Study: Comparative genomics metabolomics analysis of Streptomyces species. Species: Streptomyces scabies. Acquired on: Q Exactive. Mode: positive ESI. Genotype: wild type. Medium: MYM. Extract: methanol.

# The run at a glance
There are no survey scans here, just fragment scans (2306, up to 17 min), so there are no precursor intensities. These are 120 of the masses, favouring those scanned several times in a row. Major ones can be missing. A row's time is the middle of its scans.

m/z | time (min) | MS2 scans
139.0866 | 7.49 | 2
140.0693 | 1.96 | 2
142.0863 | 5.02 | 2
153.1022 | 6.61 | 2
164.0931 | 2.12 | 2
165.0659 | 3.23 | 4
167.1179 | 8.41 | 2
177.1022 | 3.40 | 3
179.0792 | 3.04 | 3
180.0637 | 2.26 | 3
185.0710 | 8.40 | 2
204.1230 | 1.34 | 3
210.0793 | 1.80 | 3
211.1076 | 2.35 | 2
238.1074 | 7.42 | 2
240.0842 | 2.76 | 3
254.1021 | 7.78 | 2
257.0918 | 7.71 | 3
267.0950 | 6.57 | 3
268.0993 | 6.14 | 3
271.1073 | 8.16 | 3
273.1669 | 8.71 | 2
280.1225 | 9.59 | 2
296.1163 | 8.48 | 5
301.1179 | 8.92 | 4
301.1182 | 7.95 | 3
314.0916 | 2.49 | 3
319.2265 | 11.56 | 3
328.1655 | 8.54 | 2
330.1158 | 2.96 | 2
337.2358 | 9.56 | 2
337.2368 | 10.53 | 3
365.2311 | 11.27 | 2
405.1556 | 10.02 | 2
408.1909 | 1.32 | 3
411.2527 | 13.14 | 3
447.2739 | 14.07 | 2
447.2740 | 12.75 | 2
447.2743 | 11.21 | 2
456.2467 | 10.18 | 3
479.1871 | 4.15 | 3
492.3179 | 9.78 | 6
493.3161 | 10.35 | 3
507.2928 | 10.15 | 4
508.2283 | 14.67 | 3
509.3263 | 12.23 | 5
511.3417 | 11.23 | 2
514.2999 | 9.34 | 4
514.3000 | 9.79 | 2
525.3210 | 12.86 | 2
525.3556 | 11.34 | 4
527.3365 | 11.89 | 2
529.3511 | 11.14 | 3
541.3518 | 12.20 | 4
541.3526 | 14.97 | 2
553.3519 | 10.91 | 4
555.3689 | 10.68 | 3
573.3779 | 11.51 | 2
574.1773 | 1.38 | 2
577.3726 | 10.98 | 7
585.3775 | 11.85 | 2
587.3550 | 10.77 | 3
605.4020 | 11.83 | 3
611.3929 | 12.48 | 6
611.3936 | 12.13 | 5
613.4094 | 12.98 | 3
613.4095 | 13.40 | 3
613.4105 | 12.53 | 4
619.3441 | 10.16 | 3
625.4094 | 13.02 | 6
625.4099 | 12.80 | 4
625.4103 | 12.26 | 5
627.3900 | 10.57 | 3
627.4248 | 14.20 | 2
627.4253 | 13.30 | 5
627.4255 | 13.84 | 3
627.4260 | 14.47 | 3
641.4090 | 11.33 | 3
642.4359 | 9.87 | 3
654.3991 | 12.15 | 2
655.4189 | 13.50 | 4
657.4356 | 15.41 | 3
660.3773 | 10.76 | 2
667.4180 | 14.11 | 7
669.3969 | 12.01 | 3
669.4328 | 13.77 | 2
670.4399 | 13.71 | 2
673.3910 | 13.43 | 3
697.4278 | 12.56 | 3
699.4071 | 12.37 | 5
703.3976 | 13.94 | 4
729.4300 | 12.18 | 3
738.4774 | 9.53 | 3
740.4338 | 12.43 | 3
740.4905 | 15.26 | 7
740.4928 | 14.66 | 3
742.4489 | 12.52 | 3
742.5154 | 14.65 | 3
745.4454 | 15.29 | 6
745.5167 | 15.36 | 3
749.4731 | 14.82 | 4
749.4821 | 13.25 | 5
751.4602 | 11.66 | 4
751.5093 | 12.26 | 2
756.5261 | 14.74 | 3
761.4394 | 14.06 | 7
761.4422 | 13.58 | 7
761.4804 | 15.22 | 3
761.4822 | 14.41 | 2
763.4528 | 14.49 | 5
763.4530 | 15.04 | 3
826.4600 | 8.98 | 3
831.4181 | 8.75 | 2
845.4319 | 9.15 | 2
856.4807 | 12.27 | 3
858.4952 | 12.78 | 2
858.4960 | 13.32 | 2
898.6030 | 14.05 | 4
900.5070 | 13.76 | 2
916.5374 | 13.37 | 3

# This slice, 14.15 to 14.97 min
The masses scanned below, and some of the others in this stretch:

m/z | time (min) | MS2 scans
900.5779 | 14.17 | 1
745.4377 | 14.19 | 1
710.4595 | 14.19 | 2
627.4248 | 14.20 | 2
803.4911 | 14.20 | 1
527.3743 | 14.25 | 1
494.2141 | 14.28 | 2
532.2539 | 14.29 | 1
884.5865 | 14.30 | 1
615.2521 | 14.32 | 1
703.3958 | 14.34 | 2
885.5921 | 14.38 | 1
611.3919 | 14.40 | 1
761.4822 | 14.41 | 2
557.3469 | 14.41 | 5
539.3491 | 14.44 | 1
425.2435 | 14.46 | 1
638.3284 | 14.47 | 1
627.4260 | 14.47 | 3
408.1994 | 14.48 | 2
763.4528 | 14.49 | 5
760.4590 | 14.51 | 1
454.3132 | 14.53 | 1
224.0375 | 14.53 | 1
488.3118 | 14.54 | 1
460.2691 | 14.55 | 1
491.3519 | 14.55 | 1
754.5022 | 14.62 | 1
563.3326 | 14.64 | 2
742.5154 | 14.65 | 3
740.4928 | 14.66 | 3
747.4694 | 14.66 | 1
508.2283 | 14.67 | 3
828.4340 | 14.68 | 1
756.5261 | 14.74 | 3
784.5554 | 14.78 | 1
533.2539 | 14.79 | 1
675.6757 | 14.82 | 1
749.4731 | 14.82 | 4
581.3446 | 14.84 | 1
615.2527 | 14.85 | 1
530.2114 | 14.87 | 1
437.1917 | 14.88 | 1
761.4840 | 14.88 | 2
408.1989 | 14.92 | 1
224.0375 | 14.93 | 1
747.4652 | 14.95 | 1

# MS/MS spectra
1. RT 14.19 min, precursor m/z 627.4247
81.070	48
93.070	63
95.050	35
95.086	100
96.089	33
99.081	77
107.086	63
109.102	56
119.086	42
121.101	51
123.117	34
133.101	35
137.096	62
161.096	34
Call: Formula candidates: C38H59O7+, score 0.59. Top candidate: [M+H]+ of C38H58O7. If C38H59O7+: assigned ions: 161.096 C11H13O+, 137.096 C9H13O+, 133.101 C10H13+, 123.117 C9H15+, 121.101 C9H13+, 119.086 C9H11+, 109.102 C8H13+, 107.086 C8H11+, 99.081 C6H11O+, 95.086 C7H11+, 95.050 C6H7O+, 93.070 C7H9+, 81.070 C6H9+. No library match. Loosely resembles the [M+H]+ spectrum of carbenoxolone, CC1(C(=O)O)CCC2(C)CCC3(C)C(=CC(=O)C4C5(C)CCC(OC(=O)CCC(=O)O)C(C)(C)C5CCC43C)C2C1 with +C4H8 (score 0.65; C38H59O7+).

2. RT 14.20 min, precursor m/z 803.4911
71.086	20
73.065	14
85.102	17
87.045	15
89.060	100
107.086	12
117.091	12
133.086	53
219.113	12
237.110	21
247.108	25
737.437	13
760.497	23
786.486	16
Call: Tentatively COC(=O)C(C)C1OC(CC2CC(OC)C(C)C3(O2)OC(C)(C2CCC(C)(C4OC(C5OC(O)(COC(C)=O)C(C)CC5C)CC4C)O2)CC3C)CCC1C or a related isomer (C43H72O12, [M+Na]+). Another ion of the same compound would help confirm this. Estimated probability 0.50.
Peak formulas, by exact mass:
- 71.086 C5H11+
- 73.065 C4H9O+
- 85.102 C6H13+
- 87.045 C4H7O2+
- 107.086 C8H11+
- 117.091 C6H13O2+
- 237.110 C11H18NaO4+

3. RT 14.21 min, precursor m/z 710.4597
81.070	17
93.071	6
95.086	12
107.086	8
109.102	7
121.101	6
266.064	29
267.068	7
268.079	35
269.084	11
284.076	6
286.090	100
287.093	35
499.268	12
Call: Formula candidates: C35H69NO11P+, score 0.74. Top candidate: [M+H]+ of C35H68NO11P. If C35H69NO11P+: fragments: 499.268 C22H44O10P+, 266.064 C5H17NO9P+, 121.101 C9H13+, 109.102 C8H13+, 107.086 C8H11+, 95.086 C7H11+, 93.071 C7H9+, 81.070 C6H9+. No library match.

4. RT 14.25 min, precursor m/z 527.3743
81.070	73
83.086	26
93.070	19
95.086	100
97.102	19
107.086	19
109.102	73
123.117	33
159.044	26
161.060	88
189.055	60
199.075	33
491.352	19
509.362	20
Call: Formula candidates: C33H51O5+, score 0.69. If C33H51O5+: assigned product ions: 509.362 C33H49O4+, 491.352 C33H47O3+, 199.075 C13H11O2+, 189.055 C11H9O3+, 161.060 C10H9O2+, 159.044 C10H7O2+, 123.117 C9H15+, 109.102 C8H13+, 107.086 C8H11+, 97.102 C7H13+, 95.086 C7H11+, 93.070 C7H9+, 83.086 C6H11+, 81.070 C6H9+. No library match.

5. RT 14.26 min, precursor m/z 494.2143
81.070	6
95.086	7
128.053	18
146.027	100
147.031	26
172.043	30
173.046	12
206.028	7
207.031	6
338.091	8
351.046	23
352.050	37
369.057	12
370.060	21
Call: Small ions: 95.086 C7H11+, 81.070 C6H9+. No confident formula. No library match.

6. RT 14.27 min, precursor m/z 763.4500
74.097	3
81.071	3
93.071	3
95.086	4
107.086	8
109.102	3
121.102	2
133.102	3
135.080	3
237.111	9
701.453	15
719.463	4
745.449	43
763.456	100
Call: Small ions: 135.080 C9H11O+, 133.102 C10H13+, 121.102 C9H13+, 109.102 C8H13+, 107.086 C8H11+. No confident formula. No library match.

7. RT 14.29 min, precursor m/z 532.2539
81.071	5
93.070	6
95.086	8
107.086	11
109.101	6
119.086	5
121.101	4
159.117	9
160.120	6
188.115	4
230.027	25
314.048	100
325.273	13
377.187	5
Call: Small ions: 159.117 C12H15+, 109.101 C8H13+, 107.086 C8H11+, 95.086 C7H11+, 93.070 C7H9+. No confident formula. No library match.

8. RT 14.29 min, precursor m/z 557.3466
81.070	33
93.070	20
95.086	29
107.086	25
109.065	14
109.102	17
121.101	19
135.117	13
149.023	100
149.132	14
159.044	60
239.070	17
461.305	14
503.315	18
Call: Tentative composition C33H49O7+. Another ion of the same compound would help confirm this. Estimated probability 0.87.
Peak formulas, by exact mass:
- 81.070 C6H9+
- 93.070 C7H9+
- 95.086 C7H11+
- 107.086 C8H11+
- 109.065 C7H9O+
- 109.102 C8H13+
- 121.101 C9H13+
- 135.117 C10H15+
- 149.023 C8H5O3+
- 149.132 C11H17+
- 159.044 C10H7O2+
- 239.070 C15H11O3+
- 461.305 C31H41O3+
- 503.315 C33H43O4+ loss of 3 H2O

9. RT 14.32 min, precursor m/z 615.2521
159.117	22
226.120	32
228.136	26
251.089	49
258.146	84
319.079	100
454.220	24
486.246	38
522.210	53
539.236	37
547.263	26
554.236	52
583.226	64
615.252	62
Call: Precursor loses CH4O to 583.226. Small ions: 159.117 C12H15+. Formula candidates: C35H39N2O6S+, score 0.26. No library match.

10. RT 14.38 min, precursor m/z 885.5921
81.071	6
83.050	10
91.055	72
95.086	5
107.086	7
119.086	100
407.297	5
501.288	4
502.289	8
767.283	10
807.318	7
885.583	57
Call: Small ions: 119.086 C9H11+, 107.086 C8H11+, 91.055 C7H7+. Often a marker: 91.055 (benzyl or tropylium); isomers are possible. No confident formula. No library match.

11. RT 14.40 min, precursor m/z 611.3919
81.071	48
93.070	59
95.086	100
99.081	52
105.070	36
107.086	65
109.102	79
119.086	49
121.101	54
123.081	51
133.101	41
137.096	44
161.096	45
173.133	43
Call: Small ions: 173.133 C13H17+, 137.096 C9H13O+, 133.101 C10H13+, 123.081 C8H11O+, 121.101 C9H13+, 119.086 C9H11+, 109.102 C8H13+, 107.086 C8H11+, 105.070 C8H9+, 99.081 C6H11O+, 95.086 C7H11+, 93.070 C7H9+. Formula candidates: C30H60O10P+, score 0.36; C35H56NaO7+, score 0.12. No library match.

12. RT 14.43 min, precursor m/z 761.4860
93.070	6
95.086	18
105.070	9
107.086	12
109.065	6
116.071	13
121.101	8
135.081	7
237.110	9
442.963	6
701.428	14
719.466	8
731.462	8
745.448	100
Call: Small ions: 135.081 C9H11O+, 121.101 C9H13+, 116.071 C5H10NO2+, 109.065 C7H9O+, 107.086 C8H11+, 105.070 C8H9+, 95.086 C7H11+, 93.070 C7H9+. No confident formula. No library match.

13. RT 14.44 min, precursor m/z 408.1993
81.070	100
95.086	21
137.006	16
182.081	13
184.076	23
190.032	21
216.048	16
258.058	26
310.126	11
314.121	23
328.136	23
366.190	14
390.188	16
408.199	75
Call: Precursor loses H2O to 390.188, C2H2O to 366.190. Small ions: 95.086 C7H11+. No confident formula. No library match.

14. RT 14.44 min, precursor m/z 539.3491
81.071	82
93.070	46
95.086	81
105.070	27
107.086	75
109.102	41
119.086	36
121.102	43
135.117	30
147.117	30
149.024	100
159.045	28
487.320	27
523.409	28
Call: Small ions: 147.117 C11H15+, 135.117 C10H15+, 121.102 C9H13+, 119.086 C9H11+, 109.102 C8H13+, 107.086 C8H11+, 105.070 C8H9+, 95.086 C7H11+, 93.070 C7H9+. No confident formula. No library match.

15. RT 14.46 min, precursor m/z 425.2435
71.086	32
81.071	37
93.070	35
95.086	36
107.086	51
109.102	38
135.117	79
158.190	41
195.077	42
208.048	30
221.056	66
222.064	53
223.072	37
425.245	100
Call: Ion C25H33N2O4+; neutral C25H32N2O4, RDBE 11; structure open.
Peak formulas, by exact mass:
- 71.086 C5H11+
- 81.071 C6H9+
- 93.070 C7H9+
- 95.086 C7H11+
- 107.086 C8H11+
- 109.102 C8H13+
- 135.117 C10H15+
- 158.190 C10H24N+
- 195.077 C9H11N2O3+
- 208.048 C9H8N2O4+•
- 221.056 C10H9N2O4+
- 222.064 C10H10N2O4+•
- 223.072 C10H11N2O4+
- 425.245 C25H33N2O4+ precursor

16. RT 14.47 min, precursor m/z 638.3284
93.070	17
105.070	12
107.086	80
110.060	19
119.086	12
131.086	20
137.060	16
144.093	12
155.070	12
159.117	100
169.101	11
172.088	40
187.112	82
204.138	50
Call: Small ions: 169.101 C13H13+, 159.117 C12H15+, 155.070 C8H11O3+, 131.086 C10H11+, 119.086 C9H11+, 110.060 C6H8NO+, 107.086 C8H11+, 105.070 C8H9+, 93.070 C7H9+. Formula candidates: C31H48N3O11+, score 0.42; C29H53NO12P+, score 0.11. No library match.

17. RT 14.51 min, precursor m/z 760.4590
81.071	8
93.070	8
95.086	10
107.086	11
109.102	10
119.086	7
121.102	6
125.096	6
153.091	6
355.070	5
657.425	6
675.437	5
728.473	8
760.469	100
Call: Small ions: 153.091 C9H13O2+, 125.096 C8H13O+, 121.102 C9H13+, 119.086 C9H11+, 107.086 C8H11+, 95.086 C7H11+, 93.070 C7H9+. No confident formula. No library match.

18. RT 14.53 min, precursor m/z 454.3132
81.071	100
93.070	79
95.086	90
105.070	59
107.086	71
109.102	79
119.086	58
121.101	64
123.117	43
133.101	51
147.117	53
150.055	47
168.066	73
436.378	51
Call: Small ions: 168.066 C8H10NO3+, 147.117 C11H15+, 133.101 C10H13+, 123.117 C9H15+, 121.101 C9H13+, 119.086 C9H11+, 109.102 C8H13+, 107.086 C8H11+, 105.070 C8H9+, 95.086 C7H11+, 93.070 C7H9+. No confident formula. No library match.

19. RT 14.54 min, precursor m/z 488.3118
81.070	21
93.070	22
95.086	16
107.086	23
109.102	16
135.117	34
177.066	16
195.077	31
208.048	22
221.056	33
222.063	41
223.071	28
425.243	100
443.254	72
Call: Precursor loses C2H7N to 443.254. Formula candidates: C27H42N3O5+, score 0.52. Top candidate: [M+H]+ of C27H41N3O5. If C27H42N3O5+: assigned ions: 443.254 C25H35N2O5+, 425.243 C25H33N2O4+, 223.071 C10H11N2O4+, 221.056 C10H9N2O4+, 195.077 C9H11N2O3+, 177.066 C9H9N2O2+, 135.117 C10H15+, 109.102 C8H13+, 107.086 C8H11+, 95.086 C7H11+, 93.070 C7H9+, 81.070 C6H9+. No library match.

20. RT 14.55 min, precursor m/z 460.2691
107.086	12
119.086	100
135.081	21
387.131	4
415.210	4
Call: Level 4: C25H35N5O2 | [M+Na]+.
Peak formulas, by exact mass:
- 107.086 C8H11+
- 119.086 C9H11+
- 135.081 C9H11O+

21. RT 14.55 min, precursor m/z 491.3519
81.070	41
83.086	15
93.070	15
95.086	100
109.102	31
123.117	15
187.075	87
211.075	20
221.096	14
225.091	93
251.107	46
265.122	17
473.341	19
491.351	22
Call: Tentative composition C33H47O3+. Estimated probability 0.76.
Peak formulas, by exact mass:
- 81.070 C6H9+
- 83.086 C6H11+
- 93.070 C7H9+
- 95.086 C7H11+
- 109.102 C8H13+
- 123.117 C9H15+
- 187.075 C12H11O2+
- 211.075 C14H11O2+
- 221.096 C16H13O+
- 225.091 C15H13O2+
- 251.107 C17H15O2+
- 265.122 C18H17O2+
- 473.341 C33H45O2+ loss of H2O
- 491.351 C33H47O3+ precursor

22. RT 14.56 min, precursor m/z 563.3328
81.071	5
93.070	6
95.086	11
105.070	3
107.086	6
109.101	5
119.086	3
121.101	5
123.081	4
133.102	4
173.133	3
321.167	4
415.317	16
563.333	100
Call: Formula candidates: C30H47N2O8+, score 0.54. If C30H47N2O8+: peaks explained: 415.317 C22H43N2O5+, 321.167 C13H25N2O7+, 173.133 C13H17+, 133.102 C10H13+, 123.081 C8H11O+, 121.101 C9H13+, 119.086 C9H11+, 109.101 C8H13+, 107.086 C8H11+, 105.070 C8H9+, 95.086 C7H11+, 93.070 C7H9+, 81.071 C6H9+. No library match.

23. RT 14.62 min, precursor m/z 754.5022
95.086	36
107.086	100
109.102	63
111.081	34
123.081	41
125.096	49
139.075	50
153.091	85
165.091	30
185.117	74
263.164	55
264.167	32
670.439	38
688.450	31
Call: Small ions: 139.075 C8H11O2+, 125.096 C8H13O+, 123.081 C8H11O+, 111.081 C7H11O+, 109.102 C8H13+, 107.086 C8H11+, 95.086 C7H11+. No confident formula. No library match.

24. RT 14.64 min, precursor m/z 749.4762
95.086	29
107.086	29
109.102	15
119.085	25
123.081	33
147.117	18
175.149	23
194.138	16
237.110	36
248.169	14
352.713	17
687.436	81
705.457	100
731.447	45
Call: Small ions: 147.117 C11H15+, 123.081 C8H11O+, 119.085 C9H11+, 107.086 C8H11+, 95.086 C7H11+. No confident formula. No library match.

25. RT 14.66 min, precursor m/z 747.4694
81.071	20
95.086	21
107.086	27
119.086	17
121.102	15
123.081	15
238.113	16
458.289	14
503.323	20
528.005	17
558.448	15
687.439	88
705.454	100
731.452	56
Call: Small ions: 123.081 C8H11O+, 121.102 C9H13+, 95.086 C7H11+. No confident formula. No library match.

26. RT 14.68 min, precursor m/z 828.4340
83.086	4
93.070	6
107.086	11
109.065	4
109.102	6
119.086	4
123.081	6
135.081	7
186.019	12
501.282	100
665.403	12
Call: Small ions: 135.081 C9H11O+, 123.081 C8H11O+, 107.086 C8H11+, 93.070 C7H9+. No confident formula. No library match.

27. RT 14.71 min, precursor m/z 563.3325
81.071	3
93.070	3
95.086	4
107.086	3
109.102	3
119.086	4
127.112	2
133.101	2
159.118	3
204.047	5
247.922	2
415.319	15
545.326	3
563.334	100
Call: Small ions: 159.118 C12H15+, 133.101 C10H13+, 127.112 C8H15O+, 119.086 C9H11+, 109.102 C8H13+, 107.086 C8H11+, 95.086 C7H11+, 93.070 C7H9+. No confident formula. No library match.

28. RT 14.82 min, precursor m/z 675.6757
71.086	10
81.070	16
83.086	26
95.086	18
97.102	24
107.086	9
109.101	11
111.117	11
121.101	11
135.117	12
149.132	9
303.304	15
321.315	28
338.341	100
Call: The ion is C44H87N2O2+. Estimated probability 0.99. Class: Fatty Acyls.
Peak formulas, by exact mass:
- 71.086 C5H11+
- 81.070 C6H9+
- 83.086 C6H11+
- 95.086 C7H11+
- 97.102 C7H13+
- 107.086 C8H11+
- 109.101 C8H13+
- 111.117 C8H15+
- 121.101 C9H13+
- 135.117 C10H15+
- 149.132 C11H17+
- 303.304 C22H39+
- 321.315 C22H41O+
- 338.341 C22H44NO+

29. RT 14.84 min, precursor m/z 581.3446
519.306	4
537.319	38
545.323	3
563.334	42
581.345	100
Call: Ion C33H50NaO7+, likely [M+Na]+ of C33H50O7; structure open. Estimated probability 0.99.
Peak formulas, by exact mass:
- 537.319 C31H46NaO6+ loss of C2H4O
- 563.334 C33H48NaO6+ loss of H2O
- 581.345 C33H50NaO7+ precursor

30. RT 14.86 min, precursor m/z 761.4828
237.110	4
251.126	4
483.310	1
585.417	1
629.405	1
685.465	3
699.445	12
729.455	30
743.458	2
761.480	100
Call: Tentatively COC1CC(CC2CCC(C)C(C(C)C(=O)O)O2)OC2(OC(C)(C3CCC(C)(C4OC(C5OC(CO)(OC)C(C)CC5C)CC4C)O3)CC2C)C1C or a related isomer (C41H70O11, [M+Na]+). Estimated probability 0.51.
Possible structures for C41H70O11 [M+Na]+ (probability):
- COC1CC(CC2CCC(C)C(C(C)C(=O)O)O2)OC2(OC(C)(C3CCC(C)(C4OC(C5OC(CO)(OC)C(C)CC5C)CC4C)O3)CC2C)C1C: 9%
- COC1CC(CC2CCC(C)C(C(C)C(=O)O)O2)OC2(OC(C)(C3CCC(C)(C4OC(C5OC(OC)(OC)C(C)CC5C)CC4C)O3)CC2C)C1C (in silico): 4%
- something else: 87%
Peak formulas, by exact mass:
- 237.110 C11H18NaO4+
- 251.126 C12H20NaO4+
- 483.310 C28H44NaO5+
- 585.417 C36H57O6+
- 685.465 C39H66NaO8+ loss of C2H4O3
- 699.445 C39H64NaO9+ loss of C2H6O2
- 729.455 C40H66NaO10+ loss of CH4O
- 761.480 C41H70NaO11+ precursor

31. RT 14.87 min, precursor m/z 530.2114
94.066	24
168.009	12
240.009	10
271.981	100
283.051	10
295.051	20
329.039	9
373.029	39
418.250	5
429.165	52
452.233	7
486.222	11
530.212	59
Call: Precursor loses CO2 to 486.222. Small ions: 94.066 C6H8N+. No confident formula. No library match.

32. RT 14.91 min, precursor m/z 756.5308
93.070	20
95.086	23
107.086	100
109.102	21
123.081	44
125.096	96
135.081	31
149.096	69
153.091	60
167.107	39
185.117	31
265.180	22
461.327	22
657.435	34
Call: Small ions: 149.096 C10H13O+, 135.081 C9H11O+, 125.096 C8H13O+, 123.081 C8H11O+, 109.102 C8H13+, 107.086 C8H11+, 95.086 C7H11+, 93.070 C7H9+. Formula candidates: C47H70N3O5+, score 0.17. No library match.

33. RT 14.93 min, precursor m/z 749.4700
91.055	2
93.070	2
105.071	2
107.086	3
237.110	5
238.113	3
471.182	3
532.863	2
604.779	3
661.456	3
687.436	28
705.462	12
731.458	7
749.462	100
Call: Small ions: 107.086 C8H11+, 93.070 C7H9+, 91.055 C7H7+. No confident formula. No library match.

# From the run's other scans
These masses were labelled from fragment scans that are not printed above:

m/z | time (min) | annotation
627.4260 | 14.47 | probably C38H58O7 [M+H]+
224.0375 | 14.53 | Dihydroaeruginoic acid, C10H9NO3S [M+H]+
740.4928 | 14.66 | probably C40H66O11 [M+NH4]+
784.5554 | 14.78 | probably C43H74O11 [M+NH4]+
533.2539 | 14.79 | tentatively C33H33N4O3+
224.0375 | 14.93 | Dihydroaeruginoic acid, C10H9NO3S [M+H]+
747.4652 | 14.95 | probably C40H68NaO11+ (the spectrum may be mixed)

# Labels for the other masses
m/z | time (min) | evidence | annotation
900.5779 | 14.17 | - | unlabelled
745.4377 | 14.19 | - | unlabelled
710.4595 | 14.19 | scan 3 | unlabelled
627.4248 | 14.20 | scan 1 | unlabelled
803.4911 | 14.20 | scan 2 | tentatively COC(=O)C(C)C1OC(CC2CC(OC)C(C)C3(O2)OC(C)(C2CCC(C)(C4OC(C5OC(O)(COC(C)=O)C(C)CC5C)CC4C)O2)CC3C)CCC1C or an isomer, C43H72O12 [M+Na]+
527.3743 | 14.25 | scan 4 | unlabelled
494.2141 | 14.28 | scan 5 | unlabelled
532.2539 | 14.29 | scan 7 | unlabelled
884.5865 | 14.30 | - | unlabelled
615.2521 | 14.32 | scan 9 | unlabelled
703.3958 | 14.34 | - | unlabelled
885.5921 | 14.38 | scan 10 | unlabelled
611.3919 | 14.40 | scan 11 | unlabelled
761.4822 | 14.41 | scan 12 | unlabelled
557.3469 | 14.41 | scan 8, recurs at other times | tentatively C33H49O7+ (perhaps background, or a peak's tail)
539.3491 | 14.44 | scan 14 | unlabelled
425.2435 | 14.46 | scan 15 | C25H33N2O4+
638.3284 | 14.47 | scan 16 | unlabelled
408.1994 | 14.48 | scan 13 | unlabelled
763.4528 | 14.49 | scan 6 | unlabelled
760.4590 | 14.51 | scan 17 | unlabelled
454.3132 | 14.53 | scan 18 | unlabelled
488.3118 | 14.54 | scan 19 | unlabelled
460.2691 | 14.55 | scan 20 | probably C25H35N5O2 [M+Na]+
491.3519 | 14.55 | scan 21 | tentatively C33H47O3+
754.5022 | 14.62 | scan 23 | unlabelled
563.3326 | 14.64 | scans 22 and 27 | unlabelled
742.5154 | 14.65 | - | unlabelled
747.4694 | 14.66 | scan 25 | unlabelled
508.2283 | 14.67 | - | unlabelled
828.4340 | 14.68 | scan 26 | unlabelled
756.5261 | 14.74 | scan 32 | unlabelled
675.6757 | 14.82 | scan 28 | C44H87N2O2+
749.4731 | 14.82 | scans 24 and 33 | unlabelled
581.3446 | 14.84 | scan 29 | probably C33H50O7 [M+Na]+
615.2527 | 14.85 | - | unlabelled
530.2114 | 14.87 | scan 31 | unlabelled
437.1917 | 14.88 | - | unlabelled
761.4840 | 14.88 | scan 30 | tentatively COC1CC(CC2CCC(C)C(C(C)C(=O)O)O2)OC2(OC(C)(C3CCC(C)(C4OC(C5OC(CO)(OC)C(C)CC5C)CC4C)O3)CC2C)C1C or an isomer, C41H70O11 [M+Na]+
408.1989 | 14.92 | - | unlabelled